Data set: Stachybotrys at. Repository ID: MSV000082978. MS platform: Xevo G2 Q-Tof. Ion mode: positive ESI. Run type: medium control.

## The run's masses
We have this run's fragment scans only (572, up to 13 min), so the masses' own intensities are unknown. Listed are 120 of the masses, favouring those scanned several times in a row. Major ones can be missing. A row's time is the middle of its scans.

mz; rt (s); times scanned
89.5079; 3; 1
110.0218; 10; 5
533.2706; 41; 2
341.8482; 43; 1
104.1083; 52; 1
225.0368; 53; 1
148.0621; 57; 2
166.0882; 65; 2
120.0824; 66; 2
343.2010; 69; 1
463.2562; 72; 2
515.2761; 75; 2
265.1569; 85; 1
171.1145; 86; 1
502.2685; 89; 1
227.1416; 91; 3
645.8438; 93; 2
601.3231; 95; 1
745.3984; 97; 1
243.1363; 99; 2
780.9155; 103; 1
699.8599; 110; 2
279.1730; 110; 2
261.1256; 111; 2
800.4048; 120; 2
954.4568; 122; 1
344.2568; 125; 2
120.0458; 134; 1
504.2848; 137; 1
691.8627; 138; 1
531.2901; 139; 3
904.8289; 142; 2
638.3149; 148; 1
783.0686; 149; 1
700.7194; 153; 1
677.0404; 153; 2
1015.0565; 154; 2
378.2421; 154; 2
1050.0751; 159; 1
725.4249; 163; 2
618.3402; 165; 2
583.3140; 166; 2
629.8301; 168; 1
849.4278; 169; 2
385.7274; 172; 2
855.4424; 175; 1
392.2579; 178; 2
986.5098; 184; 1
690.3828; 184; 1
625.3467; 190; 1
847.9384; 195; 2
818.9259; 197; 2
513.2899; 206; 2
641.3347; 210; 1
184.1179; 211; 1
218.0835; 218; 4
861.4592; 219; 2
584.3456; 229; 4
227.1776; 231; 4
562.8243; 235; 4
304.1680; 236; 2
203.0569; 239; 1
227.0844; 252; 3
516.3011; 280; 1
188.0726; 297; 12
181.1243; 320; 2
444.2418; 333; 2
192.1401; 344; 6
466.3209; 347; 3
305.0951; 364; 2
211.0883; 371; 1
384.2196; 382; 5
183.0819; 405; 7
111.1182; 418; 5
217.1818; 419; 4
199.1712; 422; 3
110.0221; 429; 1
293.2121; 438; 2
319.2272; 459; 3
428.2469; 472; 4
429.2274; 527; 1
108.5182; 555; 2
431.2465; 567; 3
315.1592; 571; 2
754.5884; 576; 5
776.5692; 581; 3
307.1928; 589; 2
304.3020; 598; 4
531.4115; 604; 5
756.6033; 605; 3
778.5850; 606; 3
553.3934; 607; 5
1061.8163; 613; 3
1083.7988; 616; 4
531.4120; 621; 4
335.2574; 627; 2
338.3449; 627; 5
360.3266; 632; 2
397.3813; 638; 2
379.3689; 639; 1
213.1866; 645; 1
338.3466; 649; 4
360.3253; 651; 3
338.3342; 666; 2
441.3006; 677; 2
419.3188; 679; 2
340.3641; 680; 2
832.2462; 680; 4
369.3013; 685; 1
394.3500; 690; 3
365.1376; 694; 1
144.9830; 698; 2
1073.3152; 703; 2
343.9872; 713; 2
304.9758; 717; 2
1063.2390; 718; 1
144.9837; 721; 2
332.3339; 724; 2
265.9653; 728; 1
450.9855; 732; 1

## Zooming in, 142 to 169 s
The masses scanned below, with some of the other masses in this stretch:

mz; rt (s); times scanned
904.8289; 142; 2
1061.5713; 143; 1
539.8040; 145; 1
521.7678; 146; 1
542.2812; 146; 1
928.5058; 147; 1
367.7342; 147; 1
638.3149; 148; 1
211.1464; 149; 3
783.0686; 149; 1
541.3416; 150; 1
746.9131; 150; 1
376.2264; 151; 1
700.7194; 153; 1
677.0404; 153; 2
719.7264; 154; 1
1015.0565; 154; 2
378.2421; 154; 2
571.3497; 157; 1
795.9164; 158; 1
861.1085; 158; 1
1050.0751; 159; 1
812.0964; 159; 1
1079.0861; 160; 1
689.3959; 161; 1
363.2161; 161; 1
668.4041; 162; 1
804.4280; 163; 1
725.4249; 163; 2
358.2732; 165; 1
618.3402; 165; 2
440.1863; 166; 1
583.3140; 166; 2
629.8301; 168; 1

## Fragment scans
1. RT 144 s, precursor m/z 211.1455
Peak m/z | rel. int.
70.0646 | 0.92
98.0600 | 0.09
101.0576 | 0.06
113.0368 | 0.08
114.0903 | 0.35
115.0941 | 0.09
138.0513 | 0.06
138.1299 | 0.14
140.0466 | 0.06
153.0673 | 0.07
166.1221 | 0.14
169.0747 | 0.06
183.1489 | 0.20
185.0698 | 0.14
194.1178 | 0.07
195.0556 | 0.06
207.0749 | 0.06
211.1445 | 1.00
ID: Tentatively Cyclo(proline-leucine), CC(C)CC1NC(=O)C2CCCN2C1=O or a related isomer (C11H18N2O2, [M+H]+). Likely class: Carboxylic acids and derivatives.
Fragment ions:
  70.0646: C4H8N+
  98.0600: C5H8NO+
  114.0903: C6H12NO+
  166.1221: C10H16NO+
  183.1489: C10H19N2O+
  194.1178: C11H16NO2+
  211.1445: C11H19N2O2+ (precursor)

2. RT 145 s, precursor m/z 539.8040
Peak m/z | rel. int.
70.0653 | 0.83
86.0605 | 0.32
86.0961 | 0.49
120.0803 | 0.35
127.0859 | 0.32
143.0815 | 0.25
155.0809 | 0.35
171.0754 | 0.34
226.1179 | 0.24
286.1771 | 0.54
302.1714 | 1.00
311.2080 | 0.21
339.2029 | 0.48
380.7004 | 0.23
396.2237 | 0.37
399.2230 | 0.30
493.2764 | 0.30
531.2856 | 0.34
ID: Low-mass fragments fit 171.0754 C7H11N2O3+, 120.0803 C8H10N+, 86.0961 C5H12N+, 86.0605 C4H8NO+, 70.0653 C4H8N+. Often a marker: 120.0803 (phenylalanine immonium), 86.0961 (leucine or isoleucine immonium), 70.0653 (proline immonium); isomers are possible. Formula: undetermined. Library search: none.

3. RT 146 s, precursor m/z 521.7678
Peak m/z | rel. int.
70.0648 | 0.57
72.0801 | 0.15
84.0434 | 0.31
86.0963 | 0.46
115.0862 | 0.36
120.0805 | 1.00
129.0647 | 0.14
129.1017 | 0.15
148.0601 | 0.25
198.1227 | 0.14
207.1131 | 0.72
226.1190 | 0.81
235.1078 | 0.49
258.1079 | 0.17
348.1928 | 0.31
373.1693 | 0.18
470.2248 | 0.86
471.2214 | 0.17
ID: Low-mass fragments fit 129.0647 C5H9N2O2+, 120.0805 C8H10N+, 115.0862 C5H11N2O+, 86.0963 C5H12N+, 84.0434 C4H6NO+, 72.0801 C4H10N+, 70.0648 C4H8N+. Often a marker: 120.0805 (phenylalanine immonium), 86.0963 (leucine or isoleucine immonium), 84.0434 (glutamate or glutamine fragment); isomers are possible. Formula: undetermined. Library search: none.

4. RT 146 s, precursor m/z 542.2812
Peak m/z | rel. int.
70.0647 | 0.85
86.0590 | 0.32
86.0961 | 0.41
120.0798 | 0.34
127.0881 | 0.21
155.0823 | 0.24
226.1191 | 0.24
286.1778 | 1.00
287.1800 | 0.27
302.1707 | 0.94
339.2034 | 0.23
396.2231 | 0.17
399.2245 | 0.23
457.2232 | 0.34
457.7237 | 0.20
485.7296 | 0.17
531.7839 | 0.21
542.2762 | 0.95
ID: Low-mass fragments fit 120.0798 C8H10N+, 86.0961 C5H12N+, 86.0590 C4H8NO+, 70.0647 C4H8N+. Often a marker: 120.0798 (phenylalanine immonium), 86.0961 (leucine or isoleucine immonium), 70.0647 (proline immonium); isomers are possible. Formula: undetermined. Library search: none.

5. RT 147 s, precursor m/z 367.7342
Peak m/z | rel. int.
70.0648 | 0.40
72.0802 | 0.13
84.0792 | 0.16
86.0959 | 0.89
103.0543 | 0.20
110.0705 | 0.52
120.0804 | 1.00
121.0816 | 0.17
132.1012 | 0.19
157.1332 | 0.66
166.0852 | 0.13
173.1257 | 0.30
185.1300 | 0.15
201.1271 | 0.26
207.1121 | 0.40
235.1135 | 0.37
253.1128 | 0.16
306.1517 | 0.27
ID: Low-mass fragments fit 120.0804 C8H10N+, 103.0543 C8H7+, 86.0959 C5H12N+, 72.0802 C4H10N+, 70.0648 C4H8N+. Often a marker: 120.0804 (phenylalanine immonium), 86.0959 (leucine or isoleucine immonium), 70.0648 (proline immonium); isomers are possible. Formula: undetermined. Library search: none.

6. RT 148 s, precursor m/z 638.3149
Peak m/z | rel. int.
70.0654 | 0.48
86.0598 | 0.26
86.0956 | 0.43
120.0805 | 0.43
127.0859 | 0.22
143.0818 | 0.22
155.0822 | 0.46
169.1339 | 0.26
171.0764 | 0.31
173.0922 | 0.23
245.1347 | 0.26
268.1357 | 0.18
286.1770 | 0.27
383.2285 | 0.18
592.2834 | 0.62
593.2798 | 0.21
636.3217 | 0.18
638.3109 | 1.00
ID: Low-mass fragments fit 169.1339 C9H17N2O+, 120.0805 C8H10N+, 86.0956 C5H12N+, 86.0598 C4H8NO+, 70.0654 C4H8N+. Often a marker: 120.0805 (phenylalanine immonium), 86.0956 (leucine or isoleucine immonium), 70.0654 (proline immonium); isomers are possible. Formula: undetermined. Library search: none.

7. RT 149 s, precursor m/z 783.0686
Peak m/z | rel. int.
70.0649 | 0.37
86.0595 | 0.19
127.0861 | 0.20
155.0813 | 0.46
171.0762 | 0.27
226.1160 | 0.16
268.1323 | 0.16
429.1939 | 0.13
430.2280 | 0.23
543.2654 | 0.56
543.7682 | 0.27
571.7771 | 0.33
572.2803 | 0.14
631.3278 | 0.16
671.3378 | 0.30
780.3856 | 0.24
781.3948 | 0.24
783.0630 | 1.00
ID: Low-mass fragments fit 86.0595 C4H8NO+, 70.0649 C4H8N+. Often a marker: 70.0649 (proline immonium); isomers are possible. Formula: undetermined. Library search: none.

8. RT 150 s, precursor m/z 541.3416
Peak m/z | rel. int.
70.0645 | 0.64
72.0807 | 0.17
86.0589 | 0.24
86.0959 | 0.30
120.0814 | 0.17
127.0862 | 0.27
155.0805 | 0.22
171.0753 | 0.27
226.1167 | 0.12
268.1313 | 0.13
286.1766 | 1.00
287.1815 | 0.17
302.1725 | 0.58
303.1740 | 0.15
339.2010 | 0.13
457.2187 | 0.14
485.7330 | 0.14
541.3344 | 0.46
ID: Low-mass fragments fit 171.0753 C7H11N2O3+, 120.0814 C8H10N+, 86.0959 C5H12N+, 86.0589 C4H8NO+, 72.0807 C4H10N+, 70.0645 C4H8N+. Often a marker: 120.0814 (phenylalanine immonium), 86.0959 (leucine or isoleucine immonium), 70.0645 (proline immonium); isomers are possible. Formula: undetermined. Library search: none.

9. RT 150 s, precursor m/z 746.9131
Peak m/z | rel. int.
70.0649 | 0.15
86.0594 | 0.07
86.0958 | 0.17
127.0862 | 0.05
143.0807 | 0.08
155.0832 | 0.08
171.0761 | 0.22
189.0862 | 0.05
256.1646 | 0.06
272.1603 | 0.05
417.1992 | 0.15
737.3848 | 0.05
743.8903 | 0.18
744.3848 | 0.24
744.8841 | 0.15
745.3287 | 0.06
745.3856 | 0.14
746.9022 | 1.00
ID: Low-mass fragments fit 143.0807 C6H11N2O2+, 86.0958 C5H12N+, 86.0594 C4H8NO+, 70.0649 C4H8N+. Often a marker: 86.0958 (leucine or isoleucine immonium), 70.0649 (proline immonium); isomers are possible. Formula: undetermined. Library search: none.

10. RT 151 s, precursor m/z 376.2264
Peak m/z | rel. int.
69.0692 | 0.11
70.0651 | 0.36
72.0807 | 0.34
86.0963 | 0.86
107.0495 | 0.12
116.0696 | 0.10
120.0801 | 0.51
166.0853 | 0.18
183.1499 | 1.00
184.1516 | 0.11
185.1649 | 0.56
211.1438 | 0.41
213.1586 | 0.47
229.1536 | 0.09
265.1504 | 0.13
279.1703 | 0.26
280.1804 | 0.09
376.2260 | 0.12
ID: Ion formula probably C20H30N3O4+.
Fragment ions:
  69.0692: C5H9+
  70.0651: C4H8N+
  72.0807: C4H10N+
  86.0963: C5H12N+
  107.0495: C7H7O+
  116.0696: C5H10NO2+
  120.0801: C8H10N+
  166.0853: C9H12NO2+
  185.1649: C10H21N2O+
  211.1438: C11H19N2O2+
  213.1586: C11H21N2O2+
  229.1536: C11H21N2O3+
  279.1703: C15H23N2O3+
  280.1804: C18H22N3+
  376.2260: C20H30N3O4+ (precursor)

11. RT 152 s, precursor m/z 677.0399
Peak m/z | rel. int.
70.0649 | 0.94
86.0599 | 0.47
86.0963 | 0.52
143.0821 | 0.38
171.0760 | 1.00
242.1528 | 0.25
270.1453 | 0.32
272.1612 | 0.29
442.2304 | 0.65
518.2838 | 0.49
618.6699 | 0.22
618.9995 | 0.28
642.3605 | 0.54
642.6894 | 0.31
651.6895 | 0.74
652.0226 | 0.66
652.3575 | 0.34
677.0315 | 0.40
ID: Low-mass fragments fit 86.0963 C5H12N+, 86.0599 C4H8NO+, 70.0649 C4H8N+. Often a marker: 86.0963 (leucine or isoleucine immonium), 70.0649 (proline immonium); isomers are possible. Formula: undetermined. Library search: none.

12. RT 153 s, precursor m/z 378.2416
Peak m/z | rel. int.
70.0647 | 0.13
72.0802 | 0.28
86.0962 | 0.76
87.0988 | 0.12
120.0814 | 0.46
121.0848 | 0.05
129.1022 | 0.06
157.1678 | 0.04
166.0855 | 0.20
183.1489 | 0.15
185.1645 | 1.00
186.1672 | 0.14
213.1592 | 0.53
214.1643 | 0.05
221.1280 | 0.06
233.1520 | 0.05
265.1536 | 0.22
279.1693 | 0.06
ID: Likely formula C20H31N3O4 ([M+H]+, ion C20H32N3O4+). Likely class: Polypeptides.
Fragment ions:
  70.0647: C4H8N+
  72.0802: C4H10N+
  86.0962: C5H12N+
  129.1022: C6H13N2O+
  166.0855: C9H12NO2+
  183.1489: C10H19N2O+
  185.1645: C10H21N2O+
  213.1592: C11H21N2O2+
  221.1280: C12H17N2O2+
  233.1520: C15H21O2+
  265.1536: C14H21N2O3+
  279.1693: C15H23N2O3+
Ranked candidates for C20H31N3O4 [M+H]+:
  0.44 Ile-Val-Phe, CCC(C)C(N)C(=O)NC(C(=O)NC(Cc1ccccc1)C(=O)O)C(C)C
  0.04 Leu-Val-Phe, CC(C)CC(N)C(=O)NC(C(=O)NC(Cc1ccccc1)C(=O)O)C(C)C
  0.03 Val-Ile-Phe, CCC(C)C(NC(=O)C(N)C(C)C)C(=O)NC(Cc1ccccc1)C(=O)O
  0.49 something else

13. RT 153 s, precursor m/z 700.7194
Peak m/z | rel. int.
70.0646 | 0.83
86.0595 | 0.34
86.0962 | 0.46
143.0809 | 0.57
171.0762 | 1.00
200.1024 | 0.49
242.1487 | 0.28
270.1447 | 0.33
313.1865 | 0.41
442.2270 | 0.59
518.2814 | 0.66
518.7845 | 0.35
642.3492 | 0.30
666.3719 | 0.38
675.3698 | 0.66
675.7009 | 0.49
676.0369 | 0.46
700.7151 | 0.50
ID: Low-mass fragments fit 86.0962 C5H12N+, 86.0595 C4H8NO+, 70.0646 C4H8N+. Often a marker: 86.0962 (leucine or isoleucine immonium), 70.0646 (proline immonium); isomers are possible. Formula: undetermined. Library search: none.

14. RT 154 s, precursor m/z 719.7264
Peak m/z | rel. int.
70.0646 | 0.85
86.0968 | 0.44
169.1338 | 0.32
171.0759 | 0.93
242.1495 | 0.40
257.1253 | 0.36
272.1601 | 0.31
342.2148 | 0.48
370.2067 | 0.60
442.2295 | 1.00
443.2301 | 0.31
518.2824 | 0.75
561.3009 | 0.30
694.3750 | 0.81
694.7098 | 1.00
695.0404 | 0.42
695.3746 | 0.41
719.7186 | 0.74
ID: Low-mass fragments fit 169.1338 C9H17N2O+, 86.0968 C5H12N+, 70.0646 C4H8N+. Often a marker: 86.0968 (leucine or isoleucine immonium), 70.0646 (proline immonium); isomers are possible. Formula: undetermined. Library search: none.

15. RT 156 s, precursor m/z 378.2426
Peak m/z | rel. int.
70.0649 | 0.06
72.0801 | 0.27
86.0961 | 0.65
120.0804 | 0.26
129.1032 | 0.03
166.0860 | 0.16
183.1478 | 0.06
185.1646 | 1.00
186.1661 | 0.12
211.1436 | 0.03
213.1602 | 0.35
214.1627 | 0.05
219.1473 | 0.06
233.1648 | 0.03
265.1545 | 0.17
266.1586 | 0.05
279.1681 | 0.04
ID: Likely formula C20H31N3O4 ([M+H]+, ion C20H32N3O4+). Likely class: Polypeptides.
Fragment ions:
  70.0649: C4H8N+
  72.0801: C4H10N+
  86.0961: C5H12N+
  120.0804: C8H10N+
  166.0860: C9H12NO2+
  183.1478: C10H19N2O+
  185.1646: C10H21N2O+
  213.1602: C11H21N2O2+
  219.1473: C13H19N2O+
  265.1545: C14H21N2O3+
  279.1681: C15H23N2O3+
Ranked candidates for C20H31N3O4 [M+H]+:
  0.44 Ile-Val-Phe, CCC(C)C(N)C(=O)NC(C(=O)NC(Cc1ccccc1)C(=O)O)C(C)C
  0.04 Leu-Val-Phe, CC(C)CC(N)C(=O)NC(C(=O)NC(Cc1ccccc1)C(=O)O)C(C)C
  0.03 Val-Ile-Phe, CCC(C)C(NC(=O)C(N)C(C)C)C(=O)NC(Cc1ccccc1)C(=O)O
  0.49 something else

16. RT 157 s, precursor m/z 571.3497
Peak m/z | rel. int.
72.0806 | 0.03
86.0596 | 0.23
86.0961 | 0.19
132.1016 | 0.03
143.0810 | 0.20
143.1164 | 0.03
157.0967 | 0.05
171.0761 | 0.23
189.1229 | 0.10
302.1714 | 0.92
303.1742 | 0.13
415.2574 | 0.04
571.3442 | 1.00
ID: Likely formula C26H46N6O8 ([M+H]+, ion C26H47N6O8+). Likely class: Carboxylic acids and derivatives.
Fragment ions:
  86.0596: C4H8NO+
  86.0961: C5H12N+
  143.0810: C6H11N2O2+
  157.0967: C7H13N2O2+
  171.0761: C7H11N2O3+
  189.1229: C8H17N2O3+
  415.2574: C24H35N2O4+
  571.3442: C26H47N6O8+ (precursor)

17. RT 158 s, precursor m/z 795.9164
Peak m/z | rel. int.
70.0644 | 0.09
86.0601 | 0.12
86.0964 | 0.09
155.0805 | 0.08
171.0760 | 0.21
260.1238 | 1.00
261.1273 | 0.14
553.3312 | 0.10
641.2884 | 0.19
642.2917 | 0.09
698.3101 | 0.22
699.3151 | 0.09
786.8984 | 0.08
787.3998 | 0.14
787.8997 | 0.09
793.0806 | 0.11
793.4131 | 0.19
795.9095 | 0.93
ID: Low-mass fragments fit 86.0964 C5H12N+, 86.0601 C4H8NO+, 70.0644 C4H8N+. Formula: undetermined. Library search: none.

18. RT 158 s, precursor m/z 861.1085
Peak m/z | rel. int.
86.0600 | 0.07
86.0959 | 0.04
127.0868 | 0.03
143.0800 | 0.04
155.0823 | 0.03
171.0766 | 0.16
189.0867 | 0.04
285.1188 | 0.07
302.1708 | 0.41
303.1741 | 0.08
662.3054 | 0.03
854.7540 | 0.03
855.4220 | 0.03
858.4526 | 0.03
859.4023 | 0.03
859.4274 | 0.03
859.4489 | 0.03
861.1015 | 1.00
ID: Low-mass fragments fit 127.0868 C6H11N2O+, 86.0959 C5H12N+, 86.0600 C4H8NO+. Formula: undetermined. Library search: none.

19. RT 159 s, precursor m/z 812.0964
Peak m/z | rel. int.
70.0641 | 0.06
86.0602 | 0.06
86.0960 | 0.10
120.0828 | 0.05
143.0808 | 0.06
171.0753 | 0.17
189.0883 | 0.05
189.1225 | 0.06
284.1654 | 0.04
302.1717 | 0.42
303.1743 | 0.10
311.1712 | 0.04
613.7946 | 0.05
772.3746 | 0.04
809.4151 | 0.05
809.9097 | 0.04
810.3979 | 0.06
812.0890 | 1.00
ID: Low-mass fragments fit 171.0753 C7H11N2O3+, 143.0808 C6H11N2O2+, 86.0960 C5H12N+, 86.0602 C4H8NO+, 70.0641 C4H8N+. Often a marker: 86.0960 (leucine or isoleucine immonium); isomers are possible. Formula: undetermined. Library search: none.

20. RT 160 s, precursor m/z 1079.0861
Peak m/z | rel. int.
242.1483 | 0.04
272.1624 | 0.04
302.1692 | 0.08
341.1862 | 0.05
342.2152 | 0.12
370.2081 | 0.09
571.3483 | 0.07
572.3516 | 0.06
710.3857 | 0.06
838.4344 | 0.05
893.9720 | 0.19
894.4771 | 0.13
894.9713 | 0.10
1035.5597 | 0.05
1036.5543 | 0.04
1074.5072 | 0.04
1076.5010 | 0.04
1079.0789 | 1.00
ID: Formula: undetermined. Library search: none.

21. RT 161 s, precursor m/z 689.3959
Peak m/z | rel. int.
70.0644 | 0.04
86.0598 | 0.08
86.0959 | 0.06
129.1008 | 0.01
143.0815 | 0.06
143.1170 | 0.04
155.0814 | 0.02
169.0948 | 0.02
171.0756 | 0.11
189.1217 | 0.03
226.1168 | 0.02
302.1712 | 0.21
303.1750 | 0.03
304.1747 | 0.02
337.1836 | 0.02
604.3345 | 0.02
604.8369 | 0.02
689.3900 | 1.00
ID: Low-mass fragments fit 86.0959 C5H12N+, 86.0598 C4H8NO+, 70.0644 C4H8N+. Often a marker: 86.0959 (leucine or isoleucine immonium), 70.0644 (proline immonium); isomers are possible. Formula: undetermined. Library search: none.

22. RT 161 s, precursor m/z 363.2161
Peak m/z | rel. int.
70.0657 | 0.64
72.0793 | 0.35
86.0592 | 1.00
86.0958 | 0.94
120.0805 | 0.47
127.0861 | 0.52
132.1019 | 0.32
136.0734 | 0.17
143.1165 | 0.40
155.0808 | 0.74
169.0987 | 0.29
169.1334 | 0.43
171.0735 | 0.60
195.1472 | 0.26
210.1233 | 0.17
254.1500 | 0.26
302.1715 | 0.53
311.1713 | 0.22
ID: Low-mass fragments fit 169.1334 C9H17N2O+, 132.1019 C6H14NO2+, 120.0805 C8H10N+, 86.0958 C5H12N+, 86.0592 C4H8NO+, 70.0657 C4H8N+. Often a marker: 120.0805 (phenylalanine immonium), 86.0958 (leucine or isoleucine immonium), 70.0657 (proline immonium); isomers are possible. Ranked ion formulas (unconfirmed): C16H31N2O7+ 0.22. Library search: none.

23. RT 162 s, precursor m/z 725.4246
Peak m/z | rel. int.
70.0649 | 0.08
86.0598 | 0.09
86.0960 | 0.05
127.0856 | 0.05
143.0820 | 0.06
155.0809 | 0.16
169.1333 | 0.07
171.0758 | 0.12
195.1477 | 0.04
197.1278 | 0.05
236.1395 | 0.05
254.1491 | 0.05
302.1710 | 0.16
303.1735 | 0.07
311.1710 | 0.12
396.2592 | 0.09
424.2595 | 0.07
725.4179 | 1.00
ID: Low-mass fragments fit 86.0960 C5H12N+, 86.0598 C4H8NO+, 70.0649 C4H8N+. Often a marker: 86.0960 (leucine or isoleucine immonium), 70.0649 (proline immonium); isomers are possible. Formula: undetermined. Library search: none.

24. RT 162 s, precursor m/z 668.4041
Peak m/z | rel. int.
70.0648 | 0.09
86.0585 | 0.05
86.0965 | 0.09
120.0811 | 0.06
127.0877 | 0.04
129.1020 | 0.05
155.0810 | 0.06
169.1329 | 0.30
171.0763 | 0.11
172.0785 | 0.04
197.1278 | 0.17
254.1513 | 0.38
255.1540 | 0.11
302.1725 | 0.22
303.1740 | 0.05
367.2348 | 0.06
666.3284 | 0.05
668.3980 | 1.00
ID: Low-mass fragments fit 120.0811 C8H10N+, 86.0965 C5H12N+, 70.0648 C4H8N+. Often a marker: 120.0811 (phenylalanine immonium), 86.0965 (leucine or isoleucine immonium), 70.0648 (proline immonium); isomers are possible. Formula: undetermined. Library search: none.

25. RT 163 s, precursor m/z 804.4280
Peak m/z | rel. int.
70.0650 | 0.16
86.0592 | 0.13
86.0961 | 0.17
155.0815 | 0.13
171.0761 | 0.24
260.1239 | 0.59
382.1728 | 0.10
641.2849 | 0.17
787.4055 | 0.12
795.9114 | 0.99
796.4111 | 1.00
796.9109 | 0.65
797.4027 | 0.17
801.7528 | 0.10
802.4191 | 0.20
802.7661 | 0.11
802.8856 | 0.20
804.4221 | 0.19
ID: Low-mass fragments fit 86.0961 C5H12N+, 86.0592 C4H8NO+, 70.0650 C4H8N+. Often a marker: 86.0961 (leucine or isoleucine immonium), 70.0650 (proline immonium); isomers are possible. Formula: undetermined. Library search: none.

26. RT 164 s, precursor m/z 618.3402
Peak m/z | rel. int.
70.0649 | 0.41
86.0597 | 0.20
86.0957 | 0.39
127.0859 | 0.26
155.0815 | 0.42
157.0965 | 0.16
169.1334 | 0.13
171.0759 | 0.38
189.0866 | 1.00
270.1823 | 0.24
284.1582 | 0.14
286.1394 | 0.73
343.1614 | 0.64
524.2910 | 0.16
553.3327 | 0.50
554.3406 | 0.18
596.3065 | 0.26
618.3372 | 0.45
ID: Low-mass fragments fit 169.1334 C9H17N2O+, 86.0957 C5H12N+, 86.0597 C4H8NO+, 70.0649 C4H8N+. Often a marker: 86.0957 (leucine or isoleucine immonium), 70.0649 (proline immonium); isomers are possible. Formula: undetermined. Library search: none.

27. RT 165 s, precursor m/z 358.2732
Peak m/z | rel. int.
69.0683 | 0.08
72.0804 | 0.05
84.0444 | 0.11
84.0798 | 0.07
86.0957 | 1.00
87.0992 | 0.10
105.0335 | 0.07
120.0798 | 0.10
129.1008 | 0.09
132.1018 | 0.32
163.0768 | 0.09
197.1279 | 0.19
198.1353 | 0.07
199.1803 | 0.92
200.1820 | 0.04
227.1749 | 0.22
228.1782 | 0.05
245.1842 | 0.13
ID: Likely formula C18H35N3O4 ([M+H]+, ion C18H36N3O4+).
Fragment ions:
  72.0804: C4H10N+
  84.0444: C4H6NO+
  84.0798: C5H10N+
  86.0957: C5H12N+
  105.0335: C7H5O+
  120.0798: C8H10N+
  129.1008: C6H13N2O+
  132.1018: C6H14NO2+
  197.1279: C10H17N2O2+
  199.1803: C11H23N2O+
  227.1749: C12H23N2O2+
  245.1842: C12H25N2O3+
Ranked candidates for C18H35N3O4 [M+H]+:
  0.15 Leu-leu-leu, CC(C)CC(N)C(=O)NC(CC(C)C)C(=O)NC(CC(C)C)C(=O)O
  0.04 Ile-Ile-Ile, CCC(C)C(N)C(=O)NC(C(=O)NC(C(=O)O)C(C)CC)C(C)CC
  0.81 something else

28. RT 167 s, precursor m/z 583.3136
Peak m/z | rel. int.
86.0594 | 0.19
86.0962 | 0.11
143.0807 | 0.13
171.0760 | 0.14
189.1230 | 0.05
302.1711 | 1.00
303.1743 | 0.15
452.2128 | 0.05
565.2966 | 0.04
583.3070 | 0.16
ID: Ion formula probably C26H43N6O9+.
Fragment ions:
  86.0594: C4H8NO+
  86.0962: C5H12N+
  143.0807: C6H11N2O2+
  171.0760: C7H11N2O3+
  189.1230: C8H17N2O3+
  452.2128: C20H30N5O7+
  583.3070: C26H43N6O9+ (precursor)

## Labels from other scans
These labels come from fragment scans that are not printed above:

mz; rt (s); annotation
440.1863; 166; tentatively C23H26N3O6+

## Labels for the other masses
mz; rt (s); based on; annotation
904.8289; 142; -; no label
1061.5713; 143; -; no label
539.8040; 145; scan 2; no label
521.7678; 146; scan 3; no label
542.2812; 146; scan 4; no label
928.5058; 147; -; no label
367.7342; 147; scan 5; no label
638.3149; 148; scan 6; no label
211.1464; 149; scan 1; tentatively Cyclo(proline-leucine) or an isomer, C11H18N2O2 [M+H]+
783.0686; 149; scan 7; no label
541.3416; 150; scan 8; no label
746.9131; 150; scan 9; no label
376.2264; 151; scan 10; tentatively C20H30N3O4+
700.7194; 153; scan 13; no label
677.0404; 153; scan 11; no label
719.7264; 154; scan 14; no label
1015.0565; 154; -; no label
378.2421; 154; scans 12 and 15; probably C20H31N3O4 [M+H]+
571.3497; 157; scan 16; probably C26H46N6O8 [M+H]+
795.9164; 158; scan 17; no label
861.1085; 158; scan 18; no label
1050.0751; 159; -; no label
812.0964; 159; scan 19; no label
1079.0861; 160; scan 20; no label
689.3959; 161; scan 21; no label
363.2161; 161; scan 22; no label
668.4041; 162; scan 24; no label
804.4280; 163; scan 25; no label
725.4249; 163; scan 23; no label
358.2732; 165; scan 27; probably C18H35N3O4 [M+H]+
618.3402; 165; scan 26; no label
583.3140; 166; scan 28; tentatively C26H43N6O9+
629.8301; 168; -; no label